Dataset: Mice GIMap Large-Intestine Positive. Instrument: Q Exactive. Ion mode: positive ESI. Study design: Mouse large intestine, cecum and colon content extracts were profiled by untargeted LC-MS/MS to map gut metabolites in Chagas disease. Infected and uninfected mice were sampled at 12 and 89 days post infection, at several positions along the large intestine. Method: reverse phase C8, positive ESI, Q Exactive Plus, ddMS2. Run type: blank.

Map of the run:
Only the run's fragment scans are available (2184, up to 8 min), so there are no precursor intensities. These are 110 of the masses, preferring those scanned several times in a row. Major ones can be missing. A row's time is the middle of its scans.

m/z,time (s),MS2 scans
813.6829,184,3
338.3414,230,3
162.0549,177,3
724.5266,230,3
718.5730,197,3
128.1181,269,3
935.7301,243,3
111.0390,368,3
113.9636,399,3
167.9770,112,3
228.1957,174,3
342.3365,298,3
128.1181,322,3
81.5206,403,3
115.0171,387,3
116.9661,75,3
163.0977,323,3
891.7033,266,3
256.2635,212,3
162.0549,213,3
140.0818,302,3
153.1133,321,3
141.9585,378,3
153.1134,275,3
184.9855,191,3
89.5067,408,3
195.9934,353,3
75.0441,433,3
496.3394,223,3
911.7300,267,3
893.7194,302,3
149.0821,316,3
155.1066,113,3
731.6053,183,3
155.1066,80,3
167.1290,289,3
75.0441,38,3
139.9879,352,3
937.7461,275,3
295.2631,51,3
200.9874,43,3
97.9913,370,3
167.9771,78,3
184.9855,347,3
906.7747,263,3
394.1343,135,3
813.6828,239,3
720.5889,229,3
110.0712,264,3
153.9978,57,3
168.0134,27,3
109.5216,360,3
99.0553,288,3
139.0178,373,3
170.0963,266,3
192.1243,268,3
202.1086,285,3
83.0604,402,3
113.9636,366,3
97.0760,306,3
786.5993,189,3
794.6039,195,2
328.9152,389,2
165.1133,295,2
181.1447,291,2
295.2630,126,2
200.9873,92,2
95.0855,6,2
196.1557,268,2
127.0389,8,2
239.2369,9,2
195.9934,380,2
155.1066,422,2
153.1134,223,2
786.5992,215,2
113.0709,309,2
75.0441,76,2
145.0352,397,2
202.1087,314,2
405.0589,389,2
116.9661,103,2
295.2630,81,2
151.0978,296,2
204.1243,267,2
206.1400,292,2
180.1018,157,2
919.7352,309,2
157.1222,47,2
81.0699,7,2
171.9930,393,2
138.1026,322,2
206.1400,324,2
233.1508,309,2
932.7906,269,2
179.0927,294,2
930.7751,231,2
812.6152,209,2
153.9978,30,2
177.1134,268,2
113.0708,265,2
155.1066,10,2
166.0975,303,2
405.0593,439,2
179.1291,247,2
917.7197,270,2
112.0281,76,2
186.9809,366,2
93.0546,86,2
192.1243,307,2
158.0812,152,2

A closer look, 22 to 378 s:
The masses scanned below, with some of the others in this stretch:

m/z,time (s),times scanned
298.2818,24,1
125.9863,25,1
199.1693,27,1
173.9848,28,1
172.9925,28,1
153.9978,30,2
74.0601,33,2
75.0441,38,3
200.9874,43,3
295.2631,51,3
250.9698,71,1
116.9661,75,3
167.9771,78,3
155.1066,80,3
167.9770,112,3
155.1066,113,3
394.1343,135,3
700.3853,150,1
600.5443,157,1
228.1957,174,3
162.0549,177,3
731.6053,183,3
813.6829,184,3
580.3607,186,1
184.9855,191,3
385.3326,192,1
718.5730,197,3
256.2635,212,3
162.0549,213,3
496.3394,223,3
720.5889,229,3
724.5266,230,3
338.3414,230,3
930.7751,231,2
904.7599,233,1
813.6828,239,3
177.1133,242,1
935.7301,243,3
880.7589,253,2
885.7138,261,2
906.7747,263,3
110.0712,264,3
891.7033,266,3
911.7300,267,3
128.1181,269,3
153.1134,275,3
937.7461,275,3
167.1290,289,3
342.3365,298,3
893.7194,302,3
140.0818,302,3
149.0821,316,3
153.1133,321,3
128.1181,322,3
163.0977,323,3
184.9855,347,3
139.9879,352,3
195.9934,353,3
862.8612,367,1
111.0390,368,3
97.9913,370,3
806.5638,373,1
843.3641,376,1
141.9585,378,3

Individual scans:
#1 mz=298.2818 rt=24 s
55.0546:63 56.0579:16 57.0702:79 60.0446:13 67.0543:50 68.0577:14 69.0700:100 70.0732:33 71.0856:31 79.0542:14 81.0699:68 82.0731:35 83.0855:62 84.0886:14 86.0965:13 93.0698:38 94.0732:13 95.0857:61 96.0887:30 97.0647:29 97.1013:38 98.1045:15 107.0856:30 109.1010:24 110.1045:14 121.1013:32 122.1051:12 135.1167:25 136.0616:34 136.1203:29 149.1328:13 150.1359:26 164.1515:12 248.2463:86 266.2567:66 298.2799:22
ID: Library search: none. Formula: undetermined. Losses from the precursor: CH4O to 266.2567. Fragments with one fitting formula: 97.1013 C7H13+, 97.0647 C6H9O+, 95.0857 C7H11+, 93.0698 C7H9+, 86.0965 C5H12N+, 83.0855 C6H11+, 81.0699 C6H9+, 79.0542 C6H7+, 71.0856 C5H11+, 69.0700 C5H9+, 67.0543 C5H7+, 60.0446 C2H6NO+, 57.0702 C4H9+, 55.0546 C4H7+.

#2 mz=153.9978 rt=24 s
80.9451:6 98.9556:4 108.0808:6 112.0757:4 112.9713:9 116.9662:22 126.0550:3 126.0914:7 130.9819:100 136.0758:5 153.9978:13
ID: Likely inorganic or metal-containing ion.

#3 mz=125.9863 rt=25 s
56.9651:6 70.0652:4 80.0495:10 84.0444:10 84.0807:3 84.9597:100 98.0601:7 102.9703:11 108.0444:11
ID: Probably not a sample metabolite as such: calcium adduct ion, CaC3H4NO2+.

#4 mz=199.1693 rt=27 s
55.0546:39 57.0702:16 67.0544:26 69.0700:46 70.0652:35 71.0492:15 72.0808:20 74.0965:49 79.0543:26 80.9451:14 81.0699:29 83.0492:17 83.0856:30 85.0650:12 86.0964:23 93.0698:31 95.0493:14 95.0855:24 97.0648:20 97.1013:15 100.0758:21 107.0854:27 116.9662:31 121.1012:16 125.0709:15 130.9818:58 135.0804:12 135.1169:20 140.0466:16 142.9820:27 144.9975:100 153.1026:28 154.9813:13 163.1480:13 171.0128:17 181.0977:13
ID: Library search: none. Formula: undetermined. Losses from the precursor: 2 H2O to 163.1480. Fragments with one fitting formula: 97.1013 C7H13+, 97.0648 C6H9O+, 95.0855 C7H11+, 85.0650 C5H9O+, 83.0856 C6H11+, 83.0492 C5H7O+, 81.0699 C6H9+, 71.0492 C4H7O+, 69.0700 C5H9+, 67.0544 C5H7+, 57.0702 C4H9+, 55.0546 C4H7+.

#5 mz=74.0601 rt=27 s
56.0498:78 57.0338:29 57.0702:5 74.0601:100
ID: [M+H]+ of C3H7NO; best candidate, uncertain: Aminoacetone, CC(=O)CN.
Peak formulas, by exact mass: 56.0498: C3H6N+ loss of H2O; 57.0338: C3H5O+ loss of NH3; 74.0601: C3H8NO+ precursor
Possible structures for C3H7NO [M+H]+ (probability): Aminoacetone, CC(=O)CN, p=52%; something else, p=48%

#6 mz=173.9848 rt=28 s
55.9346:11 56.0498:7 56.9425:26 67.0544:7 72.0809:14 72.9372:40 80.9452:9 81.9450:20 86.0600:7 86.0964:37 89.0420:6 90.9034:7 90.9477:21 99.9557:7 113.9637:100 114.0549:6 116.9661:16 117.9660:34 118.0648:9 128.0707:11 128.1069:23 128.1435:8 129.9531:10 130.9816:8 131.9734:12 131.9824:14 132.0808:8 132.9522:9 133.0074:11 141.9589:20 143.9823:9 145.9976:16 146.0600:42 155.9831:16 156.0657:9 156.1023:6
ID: Likely inorganic or metal-containing ion.

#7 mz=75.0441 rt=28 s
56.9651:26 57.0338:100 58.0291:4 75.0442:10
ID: C3H7O2+; most likely C3H6O2 as [M+H]+. No structure assigned.
Peak formulas, by exact mass: 57.0338: C3H5O+ loss of H2O; 75.0442: C3H7O2+ precursor
Possible structures (probability): propionate, CCC(=O)O as [M+H]+, p=21%; Reuterin, O=CCCO as [M+H]+, p=13%; Hydroxyacetone, CC(=O)CO as [M+H]+, p=11%; Glycerol, OCC(O)CO as [M+H-H2O]+, p=5%; something else, p=50%

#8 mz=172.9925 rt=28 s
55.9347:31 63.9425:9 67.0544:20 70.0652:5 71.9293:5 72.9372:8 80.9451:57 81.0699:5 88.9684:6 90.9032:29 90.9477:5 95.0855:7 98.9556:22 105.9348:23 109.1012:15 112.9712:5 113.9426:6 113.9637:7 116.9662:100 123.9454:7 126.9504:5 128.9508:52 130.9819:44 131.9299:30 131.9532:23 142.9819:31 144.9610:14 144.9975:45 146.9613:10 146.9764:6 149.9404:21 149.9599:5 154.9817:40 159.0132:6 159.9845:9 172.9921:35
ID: Likely inorganic or metal-containing ion.

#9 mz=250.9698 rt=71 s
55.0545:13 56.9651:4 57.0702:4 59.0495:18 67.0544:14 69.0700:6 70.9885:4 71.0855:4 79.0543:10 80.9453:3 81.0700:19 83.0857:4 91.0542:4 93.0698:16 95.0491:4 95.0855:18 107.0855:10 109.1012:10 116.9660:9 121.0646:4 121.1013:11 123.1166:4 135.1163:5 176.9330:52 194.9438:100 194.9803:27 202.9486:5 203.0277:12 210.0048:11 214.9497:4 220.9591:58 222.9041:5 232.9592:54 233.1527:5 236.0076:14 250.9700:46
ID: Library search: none. Candidate ion formulas, none certain: C11H8BrO2+, score 0.53; C9H9Cl2O2S+, score 0.17; C5H4N2O8P+, score 0.14. If C11H8BrO2+: peaks explained: 232.9592 C11H6BrO+, 220.9591 C10H6BrO+, 194.9803 C9H8Br+, 194.9438 C8H4BrO+, 91.0542 C7H7+. Losses from the precursor: H2O to 232.9592, CH2O to 220.9591.

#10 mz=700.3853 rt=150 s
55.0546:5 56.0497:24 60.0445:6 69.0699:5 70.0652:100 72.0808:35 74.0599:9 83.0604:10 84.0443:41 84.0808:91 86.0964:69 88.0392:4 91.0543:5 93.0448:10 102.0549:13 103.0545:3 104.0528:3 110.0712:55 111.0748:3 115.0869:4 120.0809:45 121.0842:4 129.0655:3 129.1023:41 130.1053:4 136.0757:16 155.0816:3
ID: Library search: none. Formula: undetermined. Fragments with one fitting formula: 136.0757 C8H10NO+, 129.1023 C6H13N2O+, 120.0809 C8H10N+, 110.0712 C5H8N3+, 102.0549 C4H8NO2+, 93.0448 C5H5N2+, 86.0964 C5H12N+, 84.0808 C5H10N+, 84.0443 C4H6NO+, 83.0604 C4H7N2+, 74.0599 C3H8NO+, 72.0808 C4H10N+, 70.0652 C4H8N+, 69.0699 C5H9+, 60.0445 C2H6NO+, 56.0497 C3H6N+. Commonly read as 136.0757 (tyrosine immonium), 120.0809 (phenylalanine immonium), 110.0712 (histidine immonium), though other structures fit.

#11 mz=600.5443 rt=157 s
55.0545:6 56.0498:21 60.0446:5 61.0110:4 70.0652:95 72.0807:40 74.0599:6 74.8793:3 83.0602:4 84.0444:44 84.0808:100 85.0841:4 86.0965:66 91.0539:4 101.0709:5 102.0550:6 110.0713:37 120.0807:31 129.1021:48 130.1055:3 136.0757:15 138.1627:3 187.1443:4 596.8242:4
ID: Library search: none. Formula: undetermined. Fragments with one fitting formula: 136.0757 C8H10NO+, 129.1021 C6H13N2O+, 120.0807 C8H10N+, 110.0713 C5H8N3+, 102.0550 C4H8NO2+, 101.0709 C4H9N2O+, 86.0965 C5H12N+, 84.0808 C5H10N+, 84.0444 C4H6NO+, 74.0599 C3H8NO+, 72.0807 C4H10N+, 70.0652 C4H8N+, 56.0498 C3H6N+, 55.0545 C4H7+. Commonly read as 120.0807 (phenylalanine immonium), 110.0713 (histidine immonium), 86.0965 (leucine or isoleucine immonium), though other structures fit.

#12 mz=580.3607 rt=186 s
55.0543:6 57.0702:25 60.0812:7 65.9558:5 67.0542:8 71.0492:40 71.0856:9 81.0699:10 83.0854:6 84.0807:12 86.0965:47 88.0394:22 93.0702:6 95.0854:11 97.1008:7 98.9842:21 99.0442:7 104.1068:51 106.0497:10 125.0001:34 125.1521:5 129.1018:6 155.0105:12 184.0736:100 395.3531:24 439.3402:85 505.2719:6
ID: Ion formula probably C28H55NO9P+. Class: Glycerophospholipids.
Peak formulas, by exact mass: 55.0543: C4H7+; 57.0702: C4H9+; 60.0812: C3H10N+; 67.0542: C5H7+; 71.0492: C4H7O+; 71.0856: C5H11+; 81.0699: C6H9+; 83.0854: C6H11+; 84.0807: C5H10N+; 86.0965: C5H12N+; 88.0394: C3H6NO2+; 93.0702: C7H9+; 95.0854: C7H11+; 97.1008: C7H13+; 98.9842: H4O4P+; 99.0442: C5H7O2+; 104.1068: C5H14NO+; 106.0497: C3H8NO3+; 125.0001: C2H6O4P+; 155.0105: C3H8O5P+; 184.0736: C5H15NO4P+; 395.3531: C25H47O3+ loss of C3H8NO6P; 439.3402: C26H47O5+ loss of C2H8NO4P

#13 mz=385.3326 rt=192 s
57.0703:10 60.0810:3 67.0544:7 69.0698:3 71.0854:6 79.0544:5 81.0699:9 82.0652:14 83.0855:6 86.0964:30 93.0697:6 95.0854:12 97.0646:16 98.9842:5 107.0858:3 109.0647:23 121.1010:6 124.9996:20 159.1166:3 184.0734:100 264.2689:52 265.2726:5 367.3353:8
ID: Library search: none. Formula: undetermined. Fragments with one fitting formula: 121.1010 C9H13+, 109.0647 C7H9O+, 97.0646 C6H9O+, 95.0854 C7H11+, 93.0697 C7H9+, 86.0964 C5H12N+, 83.0855 C6H11+, 82.0652 C5H8N+, 81.0699 C6H9+, 79.0544 C6H7+, 71.0854 C5H11+, 67.0544 C5H7+, 57.0703 C4H9+.

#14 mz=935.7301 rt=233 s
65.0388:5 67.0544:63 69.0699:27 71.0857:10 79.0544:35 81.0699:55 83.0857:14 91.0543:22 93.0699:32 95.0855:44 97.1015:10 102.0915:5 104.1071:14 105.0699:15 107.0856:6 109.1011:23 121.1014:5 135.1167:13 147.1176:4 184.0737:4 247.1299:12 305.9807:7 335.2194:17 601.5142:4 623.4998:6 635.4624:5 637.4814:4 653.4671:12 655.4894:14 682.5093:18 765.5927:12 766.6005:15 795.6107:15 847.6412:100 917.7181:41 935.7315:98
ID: Ion formula probably C57H100NaO8+.
Peak formulas, by exact mass: 65.0388: C5H5+; 67.0544: C5H7+; 69.0699: C5H9+; 71.0857: C5H11+; 79.0544: C6H7+; 81.0699: C6H9+; 83.0857: C6H11+; 91.0543: C7H7+; 93.0699: C7H9+; 95.0855: C7H11+; 97.1015: C7H13+; 105.0699: C8H9+; 107.0856: C8H11+; 109.1011: C8H13+; 121.1014: C9H13+; 135.1167: C10H15+; 247.1299: C13H20NaO3+; 335.2194: C18H32NaO4+; 623.4998: C39H68NaO4+; 635.4624: C39H64NaO5+; 655.4894: C39H68NaO6+; 847.6412: C52H88NaO7+ loss of C5H12O; 917.7181: C57H98NaO7+ loss of H2O; 935.7315: C57H100NaO8+ precursor

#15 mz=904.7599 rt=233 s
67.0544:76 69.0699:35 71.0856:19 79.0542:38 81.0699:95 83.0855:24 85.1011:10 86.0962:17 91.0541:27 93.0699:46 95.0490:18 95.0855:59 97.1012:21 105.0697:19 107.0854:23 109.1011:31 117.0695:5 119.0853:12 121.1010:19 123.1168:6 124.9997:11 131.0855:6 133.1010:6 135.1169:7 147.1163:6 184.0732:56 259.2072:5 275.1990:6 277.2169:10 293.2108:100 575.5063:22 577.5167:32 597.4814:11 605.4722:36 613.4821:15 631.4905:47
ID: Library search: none. Formula: undetermined. Fragments with one fitting formula: 147.1163 C11H15+, 135.1169 C10H15+, 133.1010 C10H13+, 131.0855 C10H11+, 123.1168 C9H15+, 121.1010 C9H13+, 119.0853 C9H11+, 117.0695 C9H9+, 109.1011 C8H13+, 107.0854 C8H11+, 105.0697 C8H9+, 97.1012 C7H13+, 95.0855 C7H11+, 95.0490 C6H7O+, 93.0699 C7H9+, 91.0541 C7H7+, 86.0962 C5H12N+, 85.1011 C6H13+, 83.0855 C6H11+, 81.0699 C6H9+, 79.0542 C6H7+, 71.0856 C5H11+, 69.0699 C5H9+, 67.0544 C5H7+. Commonly read as 91.0541 (benzyl or tropylium), though other structures fit.

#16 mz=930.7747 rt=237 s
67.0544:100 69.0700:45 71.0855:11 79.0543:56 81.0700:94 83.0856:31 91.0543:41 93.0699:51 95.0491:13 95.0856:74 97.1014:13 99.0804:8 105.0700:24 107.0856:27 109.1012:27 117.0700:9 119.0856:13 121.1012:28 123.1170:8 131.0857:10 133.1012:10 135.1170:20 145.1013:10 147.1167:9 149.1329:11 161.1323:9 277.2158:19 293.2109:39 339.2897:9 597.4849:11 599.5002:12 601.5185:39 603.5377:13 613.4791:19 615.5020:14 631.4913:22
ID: Ion formula probably C57H104NO8+.
Peak formulas, by exact mass: 67.0544: C5H7+; 69.0700: C5H9+; 71.0855: C5H11+; 79.0543: C6H7+; 81.0700: C6H9+; 83.0856: C6H11+; 91.0543: C7H7+; 93.0699: C7H9+; 95.0491: C6H7O+; 95.0856: C7H11+; 97.1014: C7H13+; 99.0804: C6H11O+; 105.0700: C8H9+; 107.0856: C8H11+; 109.1012: C8H13+; 117.0700: C9H9+; 119.0856: C9H11+; 121.1012: C9H13+; 123.1170: C9H15+; 131.0857: C10H11+; 133.1012: C10H13+; 135.1170: C10H15+; 145.1013: C11H13+; 147.1167: C11H15+; 149.1329: C11H17+; 161.1323: C12H17+; 277.2158: C18H29O2+; 293.2109: C18H29O3+; 339.2897: C21H39O3+; 601.5185: C39H69O4+; 631.4913: C39H67O6+

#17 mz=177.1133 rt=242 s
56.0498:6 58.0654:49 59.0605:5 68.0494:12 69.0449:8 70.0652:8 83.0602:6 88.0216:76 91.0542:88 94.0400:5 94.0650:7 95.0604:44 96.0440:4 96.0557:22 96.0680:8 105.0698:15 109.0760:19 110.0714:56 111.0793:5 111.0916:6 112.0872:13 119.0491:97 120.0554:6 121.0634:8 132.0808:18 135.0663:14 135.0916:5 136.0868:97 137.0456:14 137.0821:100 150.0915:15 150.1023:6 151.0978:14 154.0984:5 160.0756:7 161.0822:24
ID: Ion formula probably C9H13N4+.
Peak formulas, by exact mass: 56.0498: C3H6N+ loss of C6H7N3; 58.0654: C3H8N+ loss of C6H5N3; 59.0605: C2H7N2+ loss of C7H6N2; 68.0494: C4H6N+ loss of C5H7N3; 69.0449: C3H5N2+ loss of C6H8N2; 70.0652: C4H8N+ loss of C5H5N3; 83.0602: C4H7N2+ loss of C5H6N2; 91.0542: C7H7+ loss of C2H6N4; 94.0400: C4H4N3+ loss of C5H9N; 94.0650: C6H8N+ loss of C3H5N3; 95.0604: C5H7N2+ loss of C4H6N2; 96.0557: C4H6N3+ loss of C5H7N; 109.0760: C6H9N2+ loss of C3H4N2; 110.0714: C5H8N3+ loss of C4H5N; 111.0916: C6H11N2+ loss of C3H2N2; 112.0872: C5H10N3+ loss of C4H3N; 135.0663: C6H7N4+ loss of C3H6; 135.0916: C8H11N2+ loss of CH2N2; 136.0868: C7H10N3+ loss of C2H3N; 137.0821: C6H9N4+ loss of C3H4; 150.1023: C8H12N3+ loss of HCN; 151.0978: C7H11N4+ loss of C2H2; 161.0822: C8H9N4+ loss of CH4

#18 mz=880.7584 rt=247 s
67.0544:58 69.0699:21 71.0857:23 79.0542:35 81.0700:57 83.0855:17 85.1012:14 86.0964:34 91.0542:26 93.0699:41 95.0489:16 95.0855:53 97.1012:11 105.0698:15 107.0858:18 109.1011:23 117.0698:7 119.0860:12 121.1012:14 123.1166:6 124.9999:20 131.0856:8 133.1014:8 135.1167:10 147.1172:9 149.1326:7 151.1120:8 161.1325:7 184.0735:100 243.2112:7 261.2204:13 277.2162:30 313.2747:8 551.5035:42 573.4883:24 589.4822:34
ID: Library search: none. Formula: undetermined. Fragments with one fitting formula: 161.1325 C12H17+, 151.1120 C10H15O+, 149.1326 C11H17+, 147.1172 C11H15+, 135.1167 C10H15+, 133.1014 C10H13+, 131.0856 C10H11+, 123.1166 C9H15+, 121.1012 C9H13+, 119.0860 C9H11+, 117.0698 C9H9+, 109.1011 C8H13+, 107.0858 C8H11+, 105.0698 C8H9+, 97.1012 C7H13+, 95.0855 C7H11+, 95.0489 C6H7O+, 93.0699 C7H9+, 91.0542 C7H7+, 86.0964 C5H12N+, 85.1012 C6H13+, 83.0855 C6H11+, 81.0700 C6H9+, 79.0542 C6H7+, 71.0857 C5H11+, 69.0699 C5H9+, 67.0544 C5H7+. Commonly read as 91.0542 (benzyl or tropylium), though other structures fit.

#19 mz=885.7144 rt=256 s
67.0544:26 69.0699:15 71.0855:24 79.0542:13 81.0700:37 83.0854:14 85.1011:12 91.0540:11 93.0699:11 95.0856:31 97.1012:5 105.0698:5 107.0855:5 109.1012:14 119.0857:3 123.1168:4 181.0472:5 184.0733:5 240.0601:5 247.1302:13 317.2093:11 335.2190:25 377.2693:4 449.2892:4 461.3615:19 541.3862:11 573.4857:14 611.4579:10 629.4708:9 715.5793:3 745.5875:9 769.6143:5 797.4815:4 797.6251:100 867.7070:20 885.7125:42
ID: A weak lead: HexCer 42:1;O4, C48H93NO10, [M+CH3CN+H]+. Another ion of the same compound would help confirm this.
Peak formulas, by exact mass: 67.0544: C5H7+; 69.0699: C5H9+; 71.0855: C5H11+; 79.0542: C6H7+; 81.0700: C6H9+; 83.0854: C6H11+; 85.1011: C6H13+; 91.0540: C7H7+; 93.0699: C7H9+; 95.0856: C7H11+; 97.1012: C7H13+; 105.0698: C8H9+; 107.0855: C8H11+; 109.1012: C8H13+; 449.2892: C26H41O6+; 461.3615: C29H49O4+; 541.3862: C29H53N2O7+; 573.4857: C32H65N2O6+; 797.6251: C45H85N2O9+ loss of C5H12O; 885.7125: C50H97N2O10+ precursor

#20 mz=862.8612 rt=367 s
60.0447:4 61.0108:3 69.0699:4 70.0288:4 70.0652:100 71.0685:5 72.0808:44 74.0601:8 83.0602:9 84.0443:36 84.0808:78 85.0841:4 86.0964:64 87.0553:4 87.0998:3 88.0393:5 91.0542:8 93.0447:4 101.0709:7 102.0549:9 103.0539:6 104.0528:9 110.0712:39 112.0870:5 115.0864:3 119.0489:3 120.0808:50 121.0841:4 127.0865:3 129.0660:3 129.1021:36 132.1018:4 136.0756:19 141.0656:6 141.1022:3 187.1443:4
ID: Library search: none. Formula: undetermined. Fragments with one fitting formula: 141.0656 C6H9N2O2+, 136.0756 C8H10NO+, 129.1021 C6H13N2O+, 120.0808 C8H10N+, 110.0712 C5H8N3+, 103.0539 C8H7+, 102.0549 C4H8NO2+, 101.0709 C4H9N2O+, 91.0542 C7H7+, 86.0964 C5H12N+, 84.0808 C5H10N+, 84.0443 C4H6NO+, 83.0602 C4H7N2+, 74.0601 C3H8NO+, 72.0808 C4H10N+, 70.0652 C4H8N+. Commonly read as 136.0756 (tyrosine immonium), 120.0808 (phenylalanine immonium), 110.0712 (histidine immonium), though other structures fit.

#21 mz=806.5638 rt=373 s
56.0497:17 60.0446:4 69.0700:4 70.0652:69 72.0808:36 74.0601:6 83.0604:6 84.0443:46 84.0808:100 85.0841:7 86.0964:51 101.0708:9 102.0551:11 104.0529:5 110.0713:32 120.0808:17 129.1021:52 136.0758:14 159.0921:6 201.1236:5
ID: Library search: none. Formula: undetermined. Fragments with one fitting formula: 159.0921 C10H11N2+, 136.0758 C8H10NO+, 129.1021 C6H13N2O+, 120.0808 C8H10N+, 110.0713 C5H8N3+, 102.0551 C4H8NO2+, 101.0708 C4H9N2O+, 86.0964 C5H12N+, 84.0808 C5H10N+, 84.0443 C4H6NO+, 83.0604 C4H7N2+, 74.0601 C3H8NO+, 72.0808 C4H10N+, 70.0652 C4H8N+, 56.0497 C3H6N+. Commonly read as 120.0808 (phenylalanine immonium), 110.0713 (histidine immonium), 86.0964 (leucine or isoleucine immonium), though other structures fit.

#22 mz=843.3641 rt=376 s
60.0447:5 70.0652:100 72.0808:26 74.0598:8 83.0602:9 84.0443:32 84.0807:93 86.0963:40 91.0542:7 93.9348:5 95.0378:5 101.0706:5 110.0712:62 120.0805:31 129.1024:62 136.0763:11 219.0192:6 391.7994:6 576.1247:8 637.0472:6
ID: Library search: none. Formula: undetermined. Fragments with one fitting formula: 129.1024 C6H13N2O+, 120.0805 C8H10N+, 110.0712 C5H8N3+, 101.0706 C4H9N2O+, 91.0542 C7H7+, 86.0963 C5H12N+, 84.0807 C5H10N+, 84.0443 C4H6NO+, 83.0602 C4H7N2+, 74.0598 C3H8NO+, 72.0808 C4H10N+, 70.0652 C4H8N+, 60.0447 C2H6NO+. Commonly read as 120.0805 (phenylalanine immonium), 110.0712 (histidine immonium), 86.0963 (leucine or isoleucine immonium), though other structures fit.

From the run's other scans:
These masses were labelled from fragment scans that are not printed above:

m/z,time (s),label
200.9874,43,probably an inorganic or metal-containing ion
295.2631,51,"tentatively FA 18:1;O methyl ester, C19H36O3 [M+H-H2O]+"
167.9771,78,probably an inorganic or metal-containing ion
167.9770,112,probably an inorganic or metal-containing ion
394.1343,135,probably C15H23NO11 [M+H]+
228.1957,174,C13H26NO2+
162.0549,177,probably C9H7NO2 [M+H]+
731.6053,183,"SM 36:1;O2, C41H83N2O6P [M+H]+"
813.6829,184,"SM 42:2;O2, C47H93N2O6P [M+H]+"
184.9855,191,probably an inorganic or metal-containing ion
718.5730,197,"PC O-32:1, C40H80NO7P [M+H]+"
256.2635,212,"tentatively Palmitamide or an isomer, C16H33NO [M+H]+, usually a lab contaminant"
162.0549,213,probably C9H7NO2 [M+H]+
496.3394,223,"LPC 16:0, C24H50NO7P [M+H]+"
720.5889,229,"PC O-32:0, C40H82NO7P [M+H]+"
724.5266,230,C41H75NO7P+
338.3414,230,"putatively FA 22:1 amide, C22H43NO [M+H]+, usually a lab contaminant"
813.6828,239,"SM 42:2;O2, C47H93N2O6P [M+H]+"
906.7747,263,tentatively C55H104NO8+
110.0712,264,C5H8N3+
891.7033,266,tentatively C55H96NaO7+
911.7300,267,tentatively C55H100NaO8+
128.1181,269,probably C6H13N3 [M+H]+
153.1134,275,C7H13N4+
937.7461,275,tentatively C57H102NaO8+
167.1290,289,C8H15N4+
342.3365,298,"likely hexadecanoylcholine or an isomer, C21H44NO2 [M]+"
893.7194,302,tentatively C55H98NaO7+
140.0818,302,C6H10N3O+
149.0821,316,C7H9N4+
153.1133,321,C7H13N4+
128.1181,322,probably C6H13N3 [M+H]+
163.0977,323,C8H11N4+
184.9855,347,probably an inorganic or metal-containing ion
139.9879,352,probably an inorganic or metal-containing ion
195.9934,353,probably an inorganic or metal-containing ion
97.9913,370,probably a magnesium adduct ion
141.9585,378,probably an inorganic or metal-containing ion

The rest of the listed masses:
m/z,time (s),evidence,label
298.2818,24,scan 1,unassigned
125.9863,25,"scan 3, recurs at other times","probably a calcium adduct ion (perhaps background, or a peak's tail)"
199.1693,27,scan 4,unassigned
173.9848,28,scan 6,probably an inorganic or metal-containing ion
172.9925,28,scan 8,probably an inorganic or metal-containing ion
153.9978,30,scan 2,probably an inorganic or metal-containing ion
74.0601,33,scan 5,"tentatively Aminoacetone, C3H7NO [M+H]+"
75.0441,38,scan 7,probably C3H6O2 [M+H]+
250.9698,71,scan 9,unassigned
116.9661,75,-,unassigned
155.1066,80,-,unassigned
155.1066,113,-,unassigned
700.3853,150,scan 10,unassigned
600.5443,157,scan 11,unassigned
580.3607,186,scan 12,tentatively C28H55NO9P+
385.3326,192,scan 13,unassigned
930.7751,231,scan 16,tentatively C57H104NO8+
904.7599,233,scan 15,unassigned
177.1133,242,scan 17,tentatively C9H13N4+
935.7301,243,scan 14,tentatively C57H100NaO8+
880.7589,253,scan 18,unassigned
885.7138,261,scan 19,"tentatively HexCer 42:1;O4, C48H93NO10 [M+CH3CN+H]+"
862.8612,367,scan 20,unassigned
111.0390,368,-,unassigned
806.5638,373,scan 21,unassigned
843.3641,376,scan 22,unassigned